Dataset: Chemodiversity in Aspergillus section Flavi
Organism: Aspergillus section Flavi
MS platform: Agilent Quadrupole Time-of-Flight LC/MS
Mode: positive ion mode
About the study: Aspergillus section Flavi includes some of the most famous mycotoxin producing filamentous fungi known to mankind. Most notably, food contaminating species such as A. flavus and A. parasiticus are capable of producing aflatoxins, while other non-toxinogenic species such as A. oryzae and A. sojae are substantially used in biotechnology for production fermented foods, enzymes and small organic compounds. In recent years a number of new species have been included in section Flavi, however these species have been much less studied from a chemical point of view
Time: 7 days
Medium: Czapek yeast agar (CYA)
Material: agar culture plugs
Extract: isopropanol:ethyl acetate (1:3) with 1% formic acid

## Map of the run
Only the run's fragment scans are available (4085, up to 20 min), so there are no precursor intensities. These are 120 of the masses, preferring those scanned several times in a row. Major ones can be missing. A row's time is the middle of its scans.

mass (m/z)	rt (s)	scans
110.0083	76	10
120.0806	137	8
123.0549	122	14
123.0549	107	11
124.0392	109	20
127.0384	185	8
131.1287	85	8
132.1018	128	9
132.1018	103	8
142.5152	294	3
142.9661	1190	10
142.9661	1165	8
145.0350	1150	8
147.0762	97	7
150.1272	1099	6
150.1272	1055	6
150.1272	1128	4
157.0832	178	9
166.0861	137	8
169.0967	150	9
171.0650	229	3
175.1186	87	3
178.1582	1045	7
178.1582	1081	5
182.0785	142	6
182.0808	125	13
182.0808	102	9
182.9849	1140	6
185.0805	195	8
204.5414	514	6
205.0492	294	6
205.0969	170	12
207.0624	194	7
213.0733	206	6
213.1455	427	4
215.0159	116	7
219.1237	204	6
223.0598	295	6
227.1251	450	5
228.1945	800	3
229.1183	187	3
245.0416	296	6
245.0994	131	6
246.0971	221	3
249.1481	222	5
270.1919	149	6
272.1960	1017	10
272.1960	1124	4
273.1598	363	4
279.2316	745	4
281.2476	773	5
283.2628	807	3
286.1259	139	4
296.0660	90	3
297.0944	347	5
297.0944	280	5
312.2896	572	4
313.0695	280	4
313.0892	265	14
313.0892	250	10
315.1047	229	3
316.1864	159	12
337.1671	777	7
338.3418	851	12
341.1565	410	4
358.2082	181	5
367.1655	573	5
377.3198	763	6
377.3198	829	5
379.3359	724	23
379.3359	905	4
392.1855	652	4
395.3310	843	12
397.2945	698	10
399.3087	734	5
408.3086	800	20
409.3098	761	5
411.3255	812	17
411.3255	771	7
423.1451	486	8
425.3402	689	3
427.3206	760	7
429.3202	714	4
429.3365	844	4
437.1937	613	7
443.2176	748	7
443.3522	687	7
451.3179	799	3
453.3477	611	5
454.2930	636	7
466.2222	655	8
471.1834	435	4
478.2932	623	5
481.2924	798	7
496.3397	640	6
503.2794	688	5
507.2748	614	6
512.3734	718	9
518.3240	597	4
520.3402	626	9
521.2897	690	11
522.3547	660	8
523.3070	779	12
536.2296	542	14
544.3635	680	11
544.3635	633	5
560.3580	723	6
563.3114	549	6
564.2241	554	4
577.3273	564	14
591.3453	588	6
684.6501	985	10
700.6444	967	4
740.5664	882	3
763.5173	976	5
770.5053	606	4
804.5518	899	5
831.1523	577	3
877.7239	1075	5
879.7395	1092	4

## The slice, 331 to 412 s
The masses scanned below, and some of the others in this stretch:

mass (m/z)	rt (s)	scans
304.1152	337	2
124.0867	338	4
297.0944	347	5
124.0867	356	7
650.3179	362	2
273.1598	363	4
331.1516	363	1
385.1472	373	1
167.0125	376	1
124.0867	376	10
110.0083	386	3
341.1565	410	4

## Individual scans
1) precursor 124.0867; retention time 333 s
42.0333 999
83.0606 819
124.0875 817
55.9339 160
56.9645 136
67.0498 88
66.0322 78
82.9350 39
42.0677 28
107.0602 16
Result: The ion is C6H10N3+.
Peak assignments:
  m/z 42.0333 C2H4N+ (loss of C4H6N2)
  m/z 83.0606 C4H7N2+ (loss of C2H3N)
  m/z 124.0875 precursor

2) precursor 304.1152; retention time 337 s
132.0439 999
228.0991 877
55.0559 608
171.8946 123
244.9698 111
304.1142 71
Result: Tentative composition C14H19NNaO5+.
Peak assignments:
  m/z 132.0439 C8H6NO+
  m/z 228.0991 C12H15NNaO2+ (loss of C2H4O3)
  m/z 304.1142 precursor

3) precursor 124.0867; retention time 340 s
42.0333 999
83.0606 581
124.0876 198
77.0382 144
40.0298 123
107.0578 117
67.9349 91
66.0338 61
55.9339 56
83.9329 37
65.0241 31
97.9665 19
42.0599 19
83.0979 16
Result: The ion is C6H10N3+.
Peak assignments:
  m/z 42.0333 C2H4N+ (loss of C4H6N2)
  m/z 66.0338 C4H4N+ (loss of C2H6N2)
  m/z 83.0606 C4H7N2+ (loss of C2H3N)
  m/z 124.0876 precursor

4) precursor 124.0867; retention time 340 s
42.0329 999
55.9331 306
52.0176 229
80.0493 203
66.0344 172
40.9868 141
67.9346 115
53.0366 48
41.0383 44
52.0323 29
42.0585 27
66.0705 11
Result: Likely formula C6H9N3 ([M+H]+, ion C6H10N3+).
Ranked candidates for C6H9N3 [M+H]+:
  3,3'-Iminobispropanenitrile, N#CCCNCCC#N 23%
  something else 77%
Peak assignments:
  m/z 41.0383 C3H5+ (loss of C3H5N3)
  m/z 42.0329 C2H4N+ (loss of C4H6N2)
  m/z 52.0176 C3H2N+ (loss of C3H8N2)
  m/z 66.0344 C4H4N+ (loss of C2H6N2)
  m/z 80.0493 C5H6N+ (loss of CH4N2)

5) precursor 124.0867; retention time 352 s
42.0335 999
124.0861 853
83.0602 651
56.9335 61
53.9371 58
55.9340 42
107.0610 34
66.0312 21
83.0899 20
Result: The ion is C6H10N3+.
Peak assignments:
  m/z 42.0335 C2H4N+ (loss of C4H6N2)
  m/z 83.0602 C4H7N2+ (loss of C2H3N)
  m/z 124.0861 precursor

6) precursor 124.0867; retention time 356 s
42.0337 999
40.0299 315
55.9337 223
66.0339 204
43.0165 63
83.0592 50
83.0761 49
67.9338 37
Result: Likely formula C6H9N3 ([M+H]+, ion C6H10N3+).
Ranked candidates for C6H9N3 [M+H]+:
  2,4,6-trimethyl-1,3,5-triazine, Cc1nc(C)nc(C)n1 17%
  2-amino-4,6-dimethylpyrimidine, Cc1cc(C)nc(N)n1 5%
  Cyanomethine, Cc1cc(N)nc(C)n1 4%
  something else 74%
Peak assignments:
  m/z 42.0337 C2H4N+ (loss of C4H6N2)
  m/z 66.0339 C4H4N+ (loss of C2H6N2)

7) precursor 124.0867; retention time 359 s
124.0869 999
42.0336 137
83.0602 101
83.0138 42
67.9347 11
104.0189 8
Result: The ion is C6H10N3+.
Peak assignments:
  m/z 42.0336 C2H4N+ (loss of C4H6N2)
  m/z 83.0602 C4H7N2+ (loss of C2H3N)
  m/z 124.0869 precursor

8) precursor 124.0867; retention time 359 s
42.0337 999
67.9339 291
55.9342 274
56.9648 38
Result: Likely formula C6H9N3 ([M+H]+, ion C6H10N3+).
Ranked candidates for C6H9N3 [M+H]+:
  2,4,6-trimethyl-1,3,5-triazine, Cc1nc(C)nc(C)n1 18%
  2-amino-4,6-dimethylpyrimidine, Cc1cc(C)nc(N)n1 5%
  Cyanomethine, Cc1cc(N)nc(C)n1 4%
  something else 73%
Peak assignments:
  m/z 42.0337 C2H4N+ (loss of C4H6N2)

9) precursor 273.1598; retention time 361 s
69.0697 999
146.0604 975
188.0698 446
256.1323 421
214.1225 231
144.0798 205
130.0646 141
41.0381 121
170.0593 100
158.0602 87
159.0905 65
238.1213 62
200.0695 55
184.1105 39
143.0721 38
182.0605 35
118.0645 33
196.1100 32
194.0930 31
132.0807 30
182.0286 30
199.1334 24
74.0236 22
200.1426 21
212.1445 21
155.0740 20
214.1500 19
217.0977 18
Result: Likely formula C16H20N2O2 ([M+H]+, ion C16H21N2O2+).
Ranked candidates for C16H20N2O2 [M+H]+:
  2-amino-3-[1-(3-methylbut-2-enyl)indol-3-yl]propanoic acid, CC(C)=CCn1cc(CC(N)C(=O)O)c2ccccc21 5%
  CC(C)=CCc1cccc2[nH]cc(CC(N)C(=O)O)c12 4%
  7-(3-methylbut-2-enyl)-tryptophan, CC(C)=CCc1cccc2c(CC(N)C(=O)O)c[nH]c12 3%
  R-n-dmat, C=CC(C)(C)n1cc(CC(N)C(=O)O)c2ccccc21 3%
  something else 85%
Peak assignments:
  m/z 41.0381 C3H5+
  m/z 69.0697 C5H9+
  m/z 130.0646 C9H8N+
  m/z 144.0798 C10H10N+
  m/z 146.0604 C9H8NO+
  m/z 158.0602 C10H8NO+
  m/z 159.0905 C10H11N2+
  m/z 170.0593 C11H8NO+
  m/z 188.0698 C11H10NO2+ (loss of C5H11N)
  m/z 200.0695 C12H10NO2+ (loss of C4H11N)
  m/z 214.1225 C14H16NO+ (loss of C2H5NO)
  m/z 238.1213 C16H16NO+ (loss of H2O + NH3)
  m/z 256.1323 C16H18NO2+ (loss of NH3)

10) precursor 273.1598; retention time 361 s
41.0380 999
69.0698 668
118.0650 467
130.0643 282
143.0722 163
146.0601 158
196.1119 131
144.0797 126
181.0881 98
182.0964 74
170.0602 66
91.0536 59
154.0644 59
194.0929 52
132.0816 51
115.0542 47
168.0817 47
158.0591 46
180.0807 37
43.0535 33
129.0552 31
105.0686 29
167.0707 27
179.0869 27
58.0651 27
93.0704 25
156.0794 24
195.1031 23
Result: The ion is C16H21N2O2+.
Ranked candidates for C16H20N2O2 [M+H]+:
  2-amino-3-[1-(3-methylbut-2-enyl)indol-3-yl]propanoic acid, CC(C)=CCn1cc(CC(N)C(=O)O)c2ccccc21 4%
  R-n-dmat, C=CC(C)(C)n1cc(CC(N)C(=O)O)c2ccccc21 4%
  CC(C)=CCc1cccc2[nH]cc(CC(N)C(=O)O)c12 4%
  something else 88%
Peak assignments:
  m/z 41.0380 C3H5+
  m/z 69.0698 C5H9+
  m/z 91.0536 C7H7+
  m/z 115.0542 C9H7+
  m/z 118.0650 C8H8N+
  m/z 130.0643 C9H8N+
  m/z 143.0722 C10H9N+•
  m/z 144.0797 C10H10N+
  m/z 146.0601 C9H8NO+
  m/z 154.0644 C11H8N+
  m/z 158.0591 C10H8NO+
  m/z 170.0602 C11H8NO+
  m/z 182.0964 C13H12N+ (loss of C3H9NO2)
  m/z 196.1119 C14H14N+ (loss of C2H7NO2)

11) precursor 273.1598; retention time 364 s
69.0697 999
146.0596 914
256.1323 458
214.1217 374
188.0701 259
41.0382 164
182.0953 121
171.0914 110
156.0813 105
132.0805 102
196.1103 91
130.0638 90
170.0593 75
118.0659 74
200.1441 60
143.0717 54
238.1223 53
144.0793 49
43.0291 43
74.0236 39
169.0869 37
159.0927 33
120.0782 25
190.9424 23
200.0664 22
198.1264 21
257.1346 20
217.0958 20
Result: Likely formula C16H20N2O2 ([M+H]+, ion C16H21N2O2+).
Ranked candidates for C16H20N2O2 [M+H]+:
  2-amino-3-[1-(3-methylbut-2-enyl)indol-3-yl]propanoic acid, CC(C)=CCn1cc(CC(N)C(=O)O)c2ccccc21 5%
  CC(C)=CCc1cccc2[nH]cc(CC(N)C(=O)O)c12 4%
  7-(3-methylbut-2-enyl)-tryptophan, CC(C)=CCc1cccc2c(CC(N)C(=O)O)c[nH]c12 3%
  R-n-dmat, C=CC(C)(C)n1cc(CC(N)C(=O)O)c2ccccc21 3%
  something else 85%
Peak assignments:
  m/z 41.0382 C3H5+
  m/z 69.0697 C5H9+
  m/z 118.0659 C8H8N+
  m/z 132.0805 C9H10N+
  m/z 146.0596 C9H8NO+
  m/z 156.0813 C11H10N+
  m/z 170.0593 C11H8NO+
  m/z 171.0914 C11H11N2+
  m/z 182.0953 C13H12N+ (loss of C3H9NO2)
  m/z 188.0701 C11H10NO2+ (loss of C5H11N)
  m/z 214.1217 C14H16NO+ (loss of C2H5NO)
  m/z 238.1223 C16H16NO+ (loss of H2O + NH3)
  m/z 256.1323 C16H18NO2+ (loss of NH3)

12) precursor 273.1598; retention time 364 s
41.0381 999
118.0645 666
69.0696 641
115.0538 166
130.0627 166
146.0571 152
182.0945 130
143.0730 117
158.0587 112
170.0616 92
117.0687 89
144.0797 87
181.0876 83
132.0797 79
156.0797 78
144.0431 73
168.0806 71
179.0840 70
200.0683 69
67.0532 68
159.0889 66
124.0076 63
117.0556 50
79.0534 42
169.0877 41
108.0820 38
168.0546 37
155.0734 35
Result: The ion is C16H21N2O2+.
Ranked candidates for C16H20N2O2 [M+H]+:
  2-amino-3-[1-(3-methylbut-2-enyl)indol-3-yl]propanoic acid, CC(C)=CCn1cc(CC(N)C(=O)O)c2ccccc21 4%
  R-n-dmat, C=CC(C)(C)n1cc(CC(N)C(=O)O)c2ccccc21 4%
  CC(C)=CCc1cccc2[nH]cc(CC(N)C(=O)O)c12 4%
  something else 88%
Peak assignments:
  m/z 41.0381 C3H5+
  m/z 67.0532 C5H7+
  m/z 69.0696 C5H9+
  m/z 79.0534 C6H7+
  m/z 115.0538 C9H7+
  m/z 117.0687 C9H9+
  m/z 118.0645 C8H8N+
  m/z 132.0797 C9H10N+
  m/z 143.0730 C10H9N+•
  m/z 144.0797 C10H10N+
  m/z 156.0797 C11H10N+
  m/z 168.0806 C12H10N+

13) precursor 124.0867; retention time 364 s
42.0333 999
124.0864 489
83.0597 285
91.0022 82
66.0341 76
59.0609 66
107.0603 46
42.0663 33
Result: The ion is C6H10N3+.
Peak assignments:
  m/z 42.0333 C2H4N+ (loss of C4H6N2)
  m/z 59.0609 C2H7N2+ (loss of C4H3N)
  m/z 66.0341 C4H4N+ (loss of C2H6N2)
  m/z 83.0597 C4H7N2+ (loss of C2H3N)
  m/z 107.0603 C6H7N2+ (loss of NH3)
  m/z 124.0864 precursor

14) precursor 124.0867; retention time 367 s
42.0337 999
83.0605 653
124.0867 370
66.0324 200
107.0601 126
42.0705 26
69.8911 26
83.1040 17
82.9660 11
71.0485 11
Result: The ion is C6H10N3+.
Peak assignments:
  m/z 42.0337 C2H4N+ (loss of C4H6N2)
  m/z 83.0605 C4H7N2+ (loss of C2H3N)
  m/z 107.0601 C6H7N2+ (loss of NH3)
  m/z 124.0867 precursor

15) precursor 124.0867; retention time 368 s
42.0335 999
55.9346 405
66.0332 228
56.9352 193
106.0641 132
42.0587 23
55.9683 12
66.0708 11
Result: Likely formula C6H9N3 ([M+H]+, ion C6H10N3+).
Ranked candidates for C6H9N3 [M+H]+:
  2,4,6-trimethyl-1,3,5-triazine, Cc1nc(C)nc(C)n1 17%
  2-amino-4,6-dimethylpyrimidine, Cc1cc(C)nc(N)n1 5%
  Cyanomethine, Cc1cc(N)nc(C)n1 4%
  something else 74%
Peak assignments:
  m/z 42.0335 C2H4N+ (loss of C4H6N2)
  m/z 66.0332 C4H4N+ (loss of C2H6N2)

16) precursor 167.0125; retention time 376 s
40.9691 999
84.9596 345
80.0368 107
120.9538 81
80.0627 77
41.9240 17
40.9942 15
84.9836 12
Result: Reads as inorganic or metal-containing ion. A better scan would help confirm this.

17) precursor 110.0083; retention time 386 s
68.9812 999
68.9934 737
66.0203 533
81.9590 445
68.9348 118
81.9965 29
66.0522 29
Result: Tentative composition CH4NO5+. Much of the strong signal is not assigned to this ion.

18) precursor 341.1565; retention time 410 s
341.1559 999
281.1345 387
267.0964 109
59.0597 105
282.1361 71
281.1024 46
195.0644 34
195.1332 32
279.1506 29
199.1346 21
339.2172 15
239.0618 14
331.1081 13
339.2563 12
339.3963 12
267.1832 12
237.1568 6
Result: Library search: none. Candidate ion formulas, none certain: C13H21N6O5+ 0.17. Mass differences fit C2H4O2 to 281.1345. Small ions: 59.0597 C2H7N2+.

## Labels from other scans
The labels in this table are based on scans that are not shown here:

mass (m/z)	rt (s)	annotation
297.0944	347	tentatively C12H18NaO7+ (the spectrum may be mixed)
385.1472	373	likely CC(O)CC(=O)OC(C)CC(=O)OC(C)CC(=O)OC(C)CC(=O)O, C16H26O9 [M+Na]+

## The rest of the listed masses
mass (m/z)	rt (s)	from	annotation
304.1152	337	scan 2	tentatively C14H19NNaO5+
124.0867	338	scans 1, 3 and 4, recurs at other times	probably C6H9N3 [M+H]+ (perhaps background, or a peak's tail)
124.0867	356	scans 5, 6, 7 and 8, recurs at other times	probably C6H9N3 [M+H]+ (perhaps background, or a peak's tail)
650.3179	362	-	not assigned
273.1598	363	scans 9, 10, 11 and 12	probably C16H20N2O2 [M+H]+
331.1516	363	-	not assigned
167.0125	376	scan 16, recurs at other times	probably an inorganic or metal-containing ion (perhaps background, or a peak's tail)
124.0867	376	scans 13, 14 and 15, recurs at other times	probably C6H9N3 [M+H]+ (perhaps background, or a peak's tail)
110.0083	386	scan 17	tentatively CH4NO5+ (the spectrum may be mixed)
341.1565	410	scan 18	not assigned